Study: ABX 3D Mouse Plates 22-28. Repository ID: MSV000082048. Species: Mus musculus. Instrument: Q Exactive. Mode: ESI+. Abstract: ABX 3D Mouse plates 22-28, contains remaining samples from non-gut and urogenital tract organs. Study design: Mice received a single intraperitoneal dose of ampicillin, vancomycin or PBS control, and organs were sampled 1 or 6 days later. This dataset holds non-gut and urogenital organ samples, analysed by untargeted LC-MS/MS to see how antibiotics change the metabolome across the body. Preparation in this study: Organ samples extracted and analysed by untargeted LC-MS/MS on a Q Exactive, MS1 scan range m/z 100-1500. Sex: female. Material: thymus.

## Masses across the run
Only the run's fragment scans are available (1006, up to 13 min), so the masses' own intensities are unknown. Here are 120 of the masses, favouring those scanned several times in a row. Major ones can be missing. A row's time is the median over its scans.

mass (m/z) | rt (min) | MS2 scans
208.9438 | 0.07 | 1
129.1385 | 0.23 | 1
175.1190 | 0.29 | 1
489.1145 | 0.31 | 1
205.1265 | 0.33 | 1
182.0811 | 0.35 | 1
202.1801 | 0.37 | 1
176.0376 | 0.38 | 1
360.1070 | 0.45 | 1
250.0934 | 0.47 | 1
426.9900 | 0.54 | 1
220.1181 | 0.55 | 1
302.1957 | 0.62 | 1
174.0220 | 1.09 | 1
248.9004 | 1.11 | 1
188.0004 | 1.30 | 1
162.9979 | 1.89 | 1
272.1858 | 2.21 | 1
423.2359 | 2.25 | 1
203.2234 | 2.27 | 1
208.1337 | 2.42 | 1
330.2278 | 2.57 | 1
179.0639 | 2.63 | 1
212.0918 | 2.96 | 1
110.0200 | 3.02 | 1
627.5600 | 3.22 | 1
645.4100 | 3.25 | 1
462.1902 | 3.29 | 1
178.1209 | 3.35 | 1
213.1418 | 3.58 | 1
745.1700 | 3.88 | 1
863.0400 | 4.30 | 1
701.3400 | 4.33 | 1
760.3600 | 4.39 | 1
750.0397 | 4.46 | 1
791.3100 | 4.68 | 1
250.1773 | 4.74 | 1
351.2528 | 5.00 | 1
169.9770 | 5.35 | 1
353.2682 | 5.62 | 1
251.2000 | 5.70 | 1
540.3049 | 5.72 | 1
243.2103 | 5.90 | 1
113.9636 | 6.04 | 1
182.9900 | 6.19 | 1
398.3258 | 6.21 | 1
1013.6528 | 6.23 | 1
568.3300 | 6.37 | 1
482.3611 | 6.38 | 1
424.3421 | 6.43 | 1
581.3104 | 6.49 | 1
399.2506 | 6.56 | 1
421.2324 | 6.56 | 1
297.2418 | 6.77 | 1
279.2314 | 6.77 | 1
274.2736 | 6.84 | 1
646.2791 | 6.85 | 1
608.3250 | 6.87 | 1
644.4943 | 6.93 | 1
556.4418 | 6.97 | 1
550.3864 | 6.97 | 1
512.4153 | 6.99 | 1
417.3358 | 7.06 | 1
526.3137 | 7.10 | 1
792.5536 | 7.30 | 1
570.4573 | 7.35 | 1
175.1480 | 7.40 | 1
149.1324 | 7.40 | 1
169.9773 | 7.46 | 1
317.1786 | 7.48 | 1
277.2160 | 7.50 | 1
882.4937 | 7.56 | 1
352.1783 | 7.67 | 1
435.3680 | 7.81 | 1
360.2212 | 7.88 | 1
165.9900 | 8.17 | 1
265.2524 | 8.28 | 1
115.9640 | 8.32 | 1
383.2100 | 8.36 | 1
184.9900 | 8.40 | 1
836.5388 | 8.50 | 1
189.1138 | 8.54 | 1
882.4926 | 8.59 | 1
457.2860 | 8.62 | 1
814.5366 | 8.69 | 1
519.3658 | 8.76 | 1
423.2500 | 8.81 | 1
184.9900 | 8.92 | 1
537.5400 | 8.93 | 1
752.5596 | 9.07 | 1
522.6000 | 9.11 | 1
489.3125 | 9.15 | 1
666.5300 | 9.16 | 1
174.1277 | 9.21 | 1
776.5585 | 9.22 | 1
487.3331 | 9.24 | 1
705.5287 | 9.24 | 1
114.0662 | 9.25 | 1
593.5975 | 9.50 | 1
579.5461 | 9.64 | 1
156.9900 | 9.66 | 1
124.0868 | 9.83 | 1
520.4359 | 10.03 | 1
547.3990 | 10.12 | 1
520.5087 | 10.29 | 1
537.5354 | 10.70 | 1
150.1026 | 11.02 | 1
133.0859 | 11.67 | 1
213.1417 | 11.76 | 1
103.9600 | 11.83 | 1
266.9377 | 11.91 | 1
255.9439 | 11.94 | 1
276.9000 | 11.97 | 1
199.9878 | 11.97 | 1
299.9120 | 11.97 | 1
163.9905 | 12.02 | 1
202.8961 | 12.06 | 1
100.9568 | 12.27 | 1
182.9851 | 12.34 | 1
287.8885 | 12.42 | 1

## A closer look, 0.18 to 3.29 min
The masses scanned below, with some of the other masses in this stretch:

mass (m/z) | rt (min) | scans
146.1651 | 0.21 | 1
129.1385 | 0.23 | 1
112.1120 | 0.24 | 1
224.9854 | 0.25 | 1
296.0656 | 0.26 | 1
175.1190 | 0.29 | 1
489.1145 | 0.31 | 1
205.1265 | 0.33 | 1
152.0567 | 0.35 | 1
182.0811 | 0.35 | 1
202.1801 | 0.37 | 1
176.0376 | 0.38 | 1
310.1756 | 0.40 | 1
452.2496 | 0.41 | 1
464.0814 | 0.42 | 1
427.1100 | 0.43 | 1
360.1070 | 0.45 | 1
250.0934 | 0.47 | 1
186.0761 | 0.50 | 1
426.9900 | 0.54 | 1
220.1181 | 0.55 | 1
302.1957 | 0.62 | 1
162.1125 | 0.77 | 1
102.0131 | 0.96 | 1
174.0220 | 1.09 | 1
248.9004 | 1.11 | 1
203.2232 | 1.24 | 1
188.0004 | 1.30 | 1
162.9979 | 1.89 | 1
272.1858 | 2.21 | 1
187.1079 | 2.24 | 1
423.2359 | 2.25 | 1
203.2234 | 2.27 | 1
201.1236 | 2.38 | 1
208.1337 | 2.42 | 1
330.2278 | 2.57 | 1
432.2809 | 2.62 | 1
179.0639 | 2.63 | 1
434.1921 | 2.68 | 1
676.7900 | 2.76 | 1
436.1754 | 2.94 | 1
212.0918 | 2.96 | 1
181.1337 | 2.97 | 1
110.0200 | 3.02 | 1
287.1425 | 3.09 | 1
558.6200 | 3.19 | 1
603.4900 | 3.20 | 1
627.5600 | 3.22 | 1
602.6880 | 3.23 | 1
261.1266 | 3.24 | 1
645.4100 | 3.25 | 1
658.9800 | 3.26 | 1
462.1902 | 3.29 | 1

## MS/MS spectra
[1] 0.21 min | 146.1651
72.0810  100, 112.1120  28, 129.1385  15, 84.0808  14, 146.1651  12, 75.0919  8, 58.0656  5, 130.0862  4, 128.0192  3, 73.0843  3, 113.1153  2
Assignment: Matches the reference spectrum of spermidine. Formula C7H19N3, ion [M+H]+, structure NCCCCNCCCN. No standard was run, so an isomer is possible.
Assigned peaks: 58.0656 = C3H8N+ (loss of C4H12N2); 72.0810 = C4H10N+ (*CCCCN); 75.0919 = C3H11N2+ (loss of C4H9N); 129.1385 = C7H17N2+ (loss of NH3); 146.1651 = precursor

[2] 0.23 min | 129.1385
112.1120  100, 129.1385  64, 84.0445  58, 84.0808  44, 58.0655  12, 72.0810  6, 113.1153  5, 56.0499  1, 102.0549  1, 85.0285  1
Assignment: Appears at about the same time as scan 1, and the two masses fit one molecule, C7H19N3, as [M+H]+ there and [M+H-NH3]+ here. The ion is then C7H17N2+.
Assigned peaks: 58.0655 = C3H8N+ (loss of C4H9N); 72.0810 = C4H10N+ (loss of C3H7N); 84.0808 = C5H10N+ (loss of C2H7N); 112.1120 = C7H14N+ (loss of NH3); 129.1385 = precursor

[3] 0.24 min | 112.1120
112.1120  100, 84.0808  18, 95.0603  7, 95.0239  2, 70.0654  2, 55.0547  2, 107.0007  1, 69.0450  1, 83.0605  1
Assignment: Ion formula C7H14N+; adduct and structure open. Possibly formed in the source. (p = 1.00).
Assigned peaks: 55.0547 = C4H7+ (loss of C3H7N); 70.0654 = C4H8N+ (loss of C3H6); 84.0808 = C5H10N+ (loss of C2H4); 112.1120 = precursor

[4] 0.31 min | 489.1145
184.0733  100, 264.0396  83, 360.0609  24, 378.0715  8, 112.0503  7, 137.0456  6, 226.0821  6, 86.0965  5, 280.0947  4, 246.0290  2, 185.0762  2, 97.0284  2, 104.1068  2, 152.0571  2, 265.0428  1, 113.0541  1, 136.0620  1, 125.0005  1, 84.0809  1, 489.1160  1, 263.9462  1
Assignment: C14H26N4O11P2, seen as [M+H]+. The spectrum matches Citicoline, C[N+](C)(C)CCOP(=O)([O-])OP(=O)(O)OCC1OC(n2ccc(N)nc2=O)C(O)C1O (MSI level 2). Isomers are not excluded.
Assigned peaks: 86.0965 = C5H12N+; 97.0284 = C5H5O2+; 104.1068 = C5H14NO+ choline; 112.0503 = C4H6N3O+ (*n1ccc(N)nc1=O); 184.0733 = C5H15NO4P+ phosphocholine head group; 226.0821 = C9H12N3O4+ (*CC1OC(n2ccc(N)nc2=O)C(O)C1O); 280.0947 = C10H19NO6P+; 360.0609 = C10H20NO9P2+; 489.1160 = precursor

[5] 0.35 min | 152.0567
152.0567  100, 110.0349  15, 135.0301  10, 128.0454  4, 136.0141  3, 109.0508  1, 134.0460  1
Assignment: Level 2: guanine | C5H5N5O | [M+H]+ | Nc1nc(=O)c2[nH]cnc2[nH]1.
Assigned peaks: 109.0508 = C4H5N4+ (loss of HNCO); 110.0349 = C4H4N3O+ (loss of CH2N2); 134.0460 = C5H4N5+ (loss of H2O); 135.0301 = C5H3N4O+ (loss of NH3); 152.0567 = precursor

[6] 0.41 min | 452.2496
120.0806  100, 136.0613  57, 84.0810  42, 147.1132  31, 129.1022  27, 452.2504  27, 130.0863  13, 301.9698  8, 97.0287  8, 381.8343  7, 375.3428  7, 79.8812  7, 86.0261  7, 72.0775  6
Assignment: Likely formula C21H33N5O6 ([M+H]+, ion C21H34N5O6+). (p = 0.94).
Assigned peaks: 84.0810 = C5H10N+; 97.0287 = C5H5O2+; 120.0806 = C8H10N+; 129.1022 = C6H13N2O+; 130.0863 = C6H12NO2+; 147.1132 = C6H15N2O2+; 452.2504 = precursor
Ranked candidates for C21H33N5O6 [M+H]+: CC(N)C(=O)NC(CO)C(=O)NC(Cc1ccccc1)C(=O)NC(CCCCN)C(=O)O (in silico) 0.22; none of these 0.78

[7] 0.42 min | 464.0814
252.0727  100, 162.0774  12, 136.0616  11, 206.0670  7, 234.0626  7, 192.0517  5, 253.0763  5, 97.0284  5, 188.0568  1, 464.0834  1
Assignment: C14H18N5O11P, seen as [M+H]+. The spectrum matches 2-[[9-[(2S,3S,4R,5R)-3,4-dihydroxy-5-(phosphonooxymethyl)oxolan-2-yl]purin-6-yl]amino]butanedioic acid, O=C(O)CC(Nc1ncnc2c1ncn2C1OC(COP(=O)(O)O)C(O)C1O)C(=O)O (MSI level 2). Regioisomers cannot be ruled out by MS2.
Assigned peaks: 97.0284 = C5H5O2+; 136.0616 = C5H6N5+ protonated adenine; 162.0774 = C7H8N5+; 188.0568 = C8H6N5O+; 192.0517 = C7H6N5O2+; 234.0626 = C9H8N5O3+; 252.0727 = C9H10N5O4+ (*n1cnc2c(NC(CC(=O)O)C(=O)O)ncnc21); 464.0834 = precursor

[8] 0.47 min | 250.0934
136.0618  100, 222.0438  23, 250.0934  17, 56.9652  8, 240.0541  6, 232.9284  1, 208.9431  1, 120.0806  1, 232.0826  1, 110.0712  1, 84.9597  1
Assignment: Ion formula C10H12N5O3+; adduct and structure open. This ion alone may not settle the call. (p = 0.98).
Assigned peaks: 136.0618 = C5H6N5+; 250.0934 = precursor

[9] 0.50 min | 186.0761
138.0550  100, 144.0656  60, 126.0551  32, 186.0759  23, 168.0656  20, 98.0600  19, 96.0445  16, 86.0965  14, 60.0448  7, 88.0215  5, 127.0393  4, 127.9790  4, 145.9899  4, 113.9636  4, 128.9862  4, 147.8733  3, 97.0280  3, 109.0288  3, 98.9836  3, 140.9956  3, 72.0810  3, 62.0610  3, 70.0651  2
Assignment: Ion formula C8H12NO4+; adduct and structure open. (p = 1.00). Likely class: Organooxygen compounds.
Assigned peaks: 60.0448 = C2H6NO+; 86.0965 = C5H12N+ (loss of C3O4); 96.0445 = C5H6NO+ (loss of C3H6O3); 98.0600 = C5H8NO+ (loss of C3H4O3); 126.0551 = C6H8NO2+ (loss of C2H4O2); 127.0393 = C6H7O3+ (loss of C2H5NO); 138.0550 = C7H8NO2+ (loss of CH4O2); 144.0656 = C6H10NO3+ (loss of C2H2O); 168.0656 = C8H10NO3+ (loss of H2O); 186.0759 = precursor

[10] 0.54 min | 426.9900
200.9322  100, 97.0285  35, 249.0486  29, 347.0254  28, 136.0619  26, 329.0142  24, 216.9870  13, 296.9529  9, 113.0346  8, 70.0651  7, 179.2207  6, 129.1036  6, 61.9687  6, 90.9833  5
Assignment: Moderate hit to Uridine 5'-diphosphate, O=c1nc(O)ccn1C1OC(COP(=O)(O)OP(=O)(O)O)C(O)C1O; C9H14N2O12P2 as [M+Na]+. The formula is firmer than the structure.
Assigned peaks: 97.0285 = C5H5O2+; 113.0346 = C4H5N2O2+; 216.9870 = C5H7NaO6P+; 329.0142 = C9H11N2NaO8P+ (loss of H3PO4); 347.0254 = C9H13N2NaO9P+ (loss of HPO3)

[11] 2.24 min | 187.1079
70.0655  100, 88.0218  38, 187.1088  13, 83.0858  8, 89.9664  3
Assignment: Likely formula C8H14N2O3 ([M+H]+, ion C8H15N2O3+). (p = 0.95).
Assigned peaks: 70.0655 = C4H8N+; 83.0858 = C6H11+; 187.1088 = precursor
Ranked candidates for C8H14N2O3 [M+H]+: H-pro-ala-oh, CC(NC(=O)C1CCCN1)C(=O)O 0.41; none of these 0.59

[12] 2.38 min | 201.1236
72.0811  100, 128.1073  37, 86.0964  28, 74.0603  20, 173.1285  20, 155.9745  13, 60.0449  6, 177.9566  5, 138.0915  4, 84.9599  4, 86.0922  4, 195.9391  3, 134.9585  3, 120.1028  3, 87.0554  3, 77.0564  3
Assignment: Ion formula C9H17N2O3+; adduct and structure open. (p = 1.00). Likely class: Carboxylic acids and derivatives.
Assigned peaks: 60.0449 = C2H6NO+; 72.0811 = C4H10N+; 74.0603 = C3H8NO+; 86.0964 = C5H12N+; 128.1073 = C7H14NO+ (loss of C2H3NO2); 138.0915 = C8H12NO+ (loss of CH5NO2); 173.1285 = C8H17N2O2+ (loss of CO)
Ranked candidates for C9H16N2O3 [M+H]+: 3-[(1R)-1-hydroxyethyl]-6-propan-2-ylpiperazine-2,5-dione, CC(C)C1NC(=O)C(C(C)O)NC1=O 0.18; none of these 0.82

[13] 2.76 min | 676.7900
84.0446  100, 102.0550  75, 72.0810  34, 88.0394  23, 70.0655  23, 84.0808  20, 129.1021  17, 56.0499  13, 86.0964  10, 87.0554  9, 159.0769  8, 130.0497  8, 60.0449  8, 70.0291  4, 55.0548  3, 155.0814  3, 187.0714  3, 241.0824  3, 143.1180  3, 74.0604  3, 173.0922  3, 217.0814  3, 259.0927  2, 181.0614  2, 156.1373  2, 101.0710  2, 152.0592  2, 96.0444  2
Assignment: Small ions: 159.0769 C6H11N2O3+, 130.0497 C5H8NO3+, 129.1021 C6H13N2O+, 102.0550 C4H8NO2+, 88.0394 C3H6NO2+, 87.0554 C3H7N2O+, 86.0964 C5H12N+, 84.0808 C5H10N+, 84.0446 C4H6NO+, 72.0810 C4H10N+, 70.0655 C4H8N+, 60.0449 C2H6NO+, 56.0499 C3H6N+. Commonly read as 84.0808 (lysine or pipecolate immonium), 84.0446 (glutamate or glutamine fragment), 70.0655 (proline immonium), though other structures fit. No formula scored well. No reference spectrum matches.

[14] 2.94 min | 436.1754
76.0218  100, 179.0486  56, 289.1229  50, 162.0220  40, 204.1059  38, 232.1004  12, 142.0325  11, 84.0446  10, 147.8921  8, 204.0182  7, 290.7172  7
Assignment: Likely formula C17H29N3O8S ([M+H]+, ion C17H30N3O8S+). (p = 0.93). Likely class: Carboxylic acids and derivatives.
Assigned peaks: 76.0218 = C2H6NS+; 84.0446 = C4H6NO+; 142.0325 = C6H8NOS+; 162.0220 = C5H8NO3S+; 204.0182 = C3H10NO7S+; 204.1059 = C9H18NO2S+; 232.1004 = C10H18NO3S+; 289.1229 = C12H21N2O4S+

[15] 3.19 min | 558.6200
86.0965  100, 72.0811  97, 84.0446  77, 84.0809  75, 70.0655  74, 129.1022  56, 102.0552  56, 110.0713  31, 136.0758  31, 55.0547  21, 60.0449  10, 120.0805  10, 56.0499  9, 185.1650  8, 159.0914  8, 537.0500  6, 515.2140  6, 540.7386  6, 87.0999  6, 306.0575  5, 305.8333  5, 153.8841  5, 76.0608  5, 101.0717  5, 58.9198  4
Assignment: Small ions: 159.0914 C10H11N2+, 136.0758 C8H10NO+, 129.1022 C6H13N2O+, 120.0805 C8H10N+, 110.0713 C5H8N3+, 102.0552 C4H8NO2+, 86.0965 C5H12N+, 84.0809 C5H10N+, 84.0446 C4H6NO+, 72.0811 C4H10N+, 70.0655 C4H8N+, 60.0449 C2H6NO+, 56.0499 C3H6N+, 55.0547 C4H7+. Commonly read as 136.0758 (tyrosine immonium), 110.0713 (histidine immonium), 86.0965 (leucine or isoleucine immonium), though other structures fit. No formula scored well. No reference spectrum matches.

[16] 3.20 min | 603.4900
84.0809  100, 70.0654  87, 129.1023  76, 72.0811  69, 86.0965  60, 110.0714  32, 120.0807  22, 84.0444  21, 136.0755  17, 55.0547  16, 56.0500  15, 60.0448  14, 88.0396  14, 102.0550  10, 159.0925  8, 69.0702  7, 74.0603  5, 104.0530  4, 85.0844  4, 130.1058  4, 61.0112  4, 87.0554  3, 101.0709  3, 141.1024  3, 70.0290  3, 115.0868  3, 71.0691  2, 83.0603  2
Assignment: Small ions: 136.0755 C8H10NO+, 129.1023 C6H13N2O+, 120.0807 C8H10N+, 110.0714 C5H8N3+, 102.0550 C4H8NO2+, 88.0396 C3H6NO2+, 86.0965 C5H12N+, 84.0809 C5H10N+, 84.0444 C4H6NO+, 72.0811 C4H10N+, 70.0654 C4H8N+, 69.0702 C5H9+, 60.0448 C2H6NO+, 56.0500 C3H6N+, 55.0547 C4H7+. Commonly read as 136.0755 (tyrosine immonium), 120.0807 (phenylalanine immonium), 110.0714 (histidine immonium), though other structures fit. Candidate ion formulas, none certain: C40H63N2O2+ 0.11. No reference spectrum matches.

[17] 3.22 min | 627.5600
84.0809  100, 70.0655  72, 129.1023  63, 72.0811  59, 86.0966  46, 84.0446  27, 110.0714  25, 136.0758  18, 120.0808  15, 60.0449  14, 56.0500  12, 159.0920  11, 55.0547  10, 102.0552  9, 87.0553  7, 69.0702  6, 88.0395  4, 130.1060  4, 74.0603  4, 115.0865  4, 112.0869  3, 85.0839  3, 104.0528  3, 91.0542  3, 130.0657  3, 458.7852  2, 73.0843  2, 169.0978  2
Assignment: Small ions: 159.0920 C10H11N2+, 136.0758 C8H10NO+, 129.1023 C6H13N2O+, 120.0808 C8H10N+, 110.0714 C5H8N3+, 102.0552 C4H8NO2+, 87.0553 C3H7N2O+, 86.0966 C5H12N+, 84.0809 C5H10N+, 84.0446 C4H6NO+, 72.0811 C4H10N+, 70.0655 C4H8N+, 69.0702 C5H9+, 60.0449 C2H6NO+, 56.0500 C3H6N+, 55.0547 C4H7+. Commonly read as 136.0758 (tyrosine immonium), 120.0808 (phenylalanine immonium), 110.0714 (histidine immonium), though other structures fit. Candidate ion formulas, none certain: C36H75N4O2S+ 0.10. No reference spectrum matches.

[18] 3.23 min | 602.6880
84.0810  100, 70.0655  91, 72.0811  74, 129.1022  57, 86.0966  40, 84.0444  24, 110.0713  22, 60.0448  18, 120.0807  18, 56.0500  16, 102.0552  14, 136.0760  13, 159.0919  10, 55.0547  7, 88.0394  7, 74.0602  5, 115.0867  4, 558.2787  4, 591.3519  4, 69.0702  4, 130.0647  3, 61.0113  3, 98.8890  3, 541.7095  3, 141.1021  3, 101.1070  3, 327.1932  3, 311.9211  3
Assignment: Small ions: 159.0919 C10H11N2+, 136.0760 C8H10NO+, 129.1022 C6H13N2O+, 120.0807 C8H10N+, 110.0713 C5H8N3+, 102.0552 C4H8NO2+, 88.0394 C3H6NO2+, 86.0966 C5H12N+, 84.0810 C5H10N+, 84.0444 C4H6NO+, 72.0811 C4H10N+, 70.0655 C4H8N+, 60.0448 C2H6NO+, 56.0500 C3H6N+, 55.0547 C4H7+. Commonly read as 120.0807 (phenylalanine immonium), 110.0713 (histidine immonium), 86.0966 (leucine or isoleucine immonium), though other structures fit. No formula scored well. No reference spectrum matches.

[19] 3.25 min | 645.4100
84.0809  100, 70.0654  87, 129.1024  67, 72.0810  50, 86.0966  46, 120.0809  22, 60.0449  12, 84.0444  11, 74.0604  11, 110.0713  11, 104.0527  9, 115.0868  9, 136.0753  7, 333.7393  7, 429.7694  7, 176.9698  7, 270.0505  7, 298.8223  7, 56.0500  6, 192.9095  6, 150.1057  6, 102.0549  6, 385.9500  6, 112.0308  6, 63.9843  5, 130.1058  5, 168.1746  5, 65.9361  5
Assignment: Small ions: 168.1746 C11H22N+, 129.1024 C6H13N2O+, 120.0809 C8H10N+, 115.0868 C5H11N2O+, 110.0713 C5H8N3+, 102.0549 C4H8NO2+, 86.0966 C5H12N+, 84.0809 C5H10N+, 84.0444 C4H6NO+, 74.0604 C3H8NO+, 72.0810 C4H10N+, 70.0654 C4H8N+, 60.0449 C2H6NO+, 56.0500 C3H6N+. Commonly read as 120.0809 (phenylalanine immonium), 86.0966 (leucine or isoleucine immonium), 84.0809 (lysine or pipecolate immonium), though other structures fit. No formula scored well. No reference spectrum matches.

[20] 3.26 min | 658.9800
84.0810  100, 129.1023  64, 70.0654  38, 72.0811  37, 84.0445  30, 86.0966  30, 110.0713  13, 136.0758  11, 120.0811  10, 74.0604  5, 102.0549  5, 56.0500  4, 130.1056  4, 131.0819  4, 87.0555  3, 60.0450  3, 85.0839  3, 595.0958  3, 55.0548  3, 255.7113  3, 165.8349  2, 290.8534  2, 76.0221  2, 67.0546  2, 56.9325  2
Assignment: Small ions: 136.0758 C8H10NO+, 129.1023 C6H13N2O+, 120.0811 C8H10N+, 110.0713 C5H8N3+, 86.0966 C5H12N+, 84.0810 C5H10N+, 84.0445 C4H6NO+, 74.0604 C3H8NO+, 72.0811 C4H10N+, 70.0654 C4H8N+. Commonly read as 86.0966 (leucine or isoleucine immonium), 84.0810 (lysine or pipecolate immonium), 84.0445 (glutamate or glutamine fragment), though other structures fit. No formula scored well. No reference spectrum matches.

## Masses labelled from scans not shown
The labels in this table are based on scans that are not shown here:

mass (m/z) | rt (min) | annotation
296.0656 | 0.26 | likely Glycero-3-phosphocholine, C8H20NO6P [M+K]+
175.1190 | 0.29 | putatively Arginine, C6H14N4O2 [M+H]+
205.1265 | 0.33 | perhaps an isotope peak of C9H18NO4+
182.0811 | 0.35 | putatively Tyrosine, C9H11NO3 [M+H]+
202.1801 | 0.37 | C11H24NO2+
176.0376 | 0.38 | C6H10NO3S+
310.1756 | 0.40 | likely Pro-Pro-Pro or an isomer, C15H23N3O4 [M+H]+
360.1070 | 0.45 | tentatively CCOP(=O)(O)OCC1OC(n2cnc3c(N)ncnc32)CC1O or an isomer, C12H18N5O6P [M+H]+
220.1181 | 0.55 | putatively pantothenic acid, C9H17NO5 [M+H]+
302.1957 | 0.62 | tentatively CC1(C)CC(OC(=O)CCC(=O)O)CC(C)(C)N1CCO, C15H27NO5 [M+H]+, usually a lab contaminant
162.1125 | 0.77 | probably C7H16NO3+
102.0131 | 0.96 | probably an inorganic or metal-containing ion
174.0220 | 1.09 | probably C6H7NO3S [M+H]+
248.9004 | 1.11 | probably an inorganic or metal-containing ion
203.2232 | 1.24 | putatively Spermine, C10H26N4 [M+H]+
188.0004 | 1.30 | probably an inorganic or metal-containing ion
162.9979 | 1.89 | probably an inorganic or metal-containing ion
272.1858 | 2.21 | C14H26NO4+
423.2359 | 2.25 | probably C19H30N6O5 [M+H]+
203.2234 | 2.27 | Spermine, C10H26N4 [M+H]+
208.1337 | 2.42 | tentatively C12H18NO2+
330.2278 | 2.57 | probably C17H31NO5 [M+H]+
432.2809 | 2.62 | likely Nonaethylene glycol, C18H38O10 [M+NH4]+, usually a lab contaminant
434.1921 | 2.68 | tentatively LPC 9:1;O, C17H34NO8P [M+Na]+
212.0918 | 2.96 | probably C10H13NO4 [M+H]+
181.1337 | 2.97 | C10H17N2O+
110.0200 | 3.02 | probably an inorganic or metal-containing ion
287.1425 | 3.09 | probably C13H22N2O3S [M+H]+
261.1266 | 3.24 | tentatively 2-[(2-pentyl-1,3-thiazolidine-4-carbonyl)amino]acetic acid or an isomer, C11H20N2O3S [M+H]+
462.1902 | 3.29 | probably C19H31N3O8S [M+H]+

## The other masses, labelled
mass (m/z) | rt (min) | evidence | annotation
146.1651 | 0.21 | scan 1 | putatively spermidine, C7H19N3 [M+H]+
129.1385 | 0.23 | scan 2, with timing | probably [M+H-NH3]+ of the molecule that gives 146.1651 (putatively spermidine)
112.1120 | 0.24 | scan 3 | C7H14N+
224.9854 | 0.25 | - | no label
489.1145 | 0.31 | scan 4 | putatively Citicoline, C14H26N4O11P2 [M+H]+
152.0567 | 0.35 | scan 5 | putatively guanine, C5H5N5O [M+H]+
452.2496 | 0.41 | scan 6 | probably C21H33N5O6 [M+H]+
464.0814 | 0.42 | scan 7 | putatively 2-[[9-[(2S,3S,4R,5R)-3,4-dihydroxy-5-(phosphonooxymethyl)oxolan-2-yl]purin-6-yl]amino]butanedioic acid, C14H18N5O11P [M+H]+
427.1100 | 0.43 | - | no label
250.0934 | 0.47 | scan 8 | probably C10H12N5O3+
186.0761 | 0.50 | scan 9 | C8H12NO4+
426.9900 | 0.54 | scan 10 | tentatively Uridine 5'-diphosphate or an isomer, C9H14N2O12P2 [M+Na]+
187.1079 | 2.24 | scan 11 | probably C8H14N2O3 [M+H]+
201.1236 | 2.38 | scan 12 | C9H17N2O3+
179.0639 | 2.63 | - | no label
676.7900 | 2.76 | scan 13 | no label
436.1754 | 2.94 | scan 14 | probably C17H29N3O8S [M+H]+
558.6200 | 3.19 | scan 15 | no label
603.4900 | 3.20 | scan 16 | no label
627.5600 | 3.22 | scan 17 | no label
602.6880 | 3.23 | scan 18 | no label
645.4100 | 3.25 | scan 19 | no label
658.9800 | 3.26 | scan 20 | no label

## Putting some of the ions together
- At 0.21 min, 2 masses probably come from one molecule, putatively spermidine (C7H19N3): 146.1651 [M+H]+ and 129.1385 [M+H-NH3]+.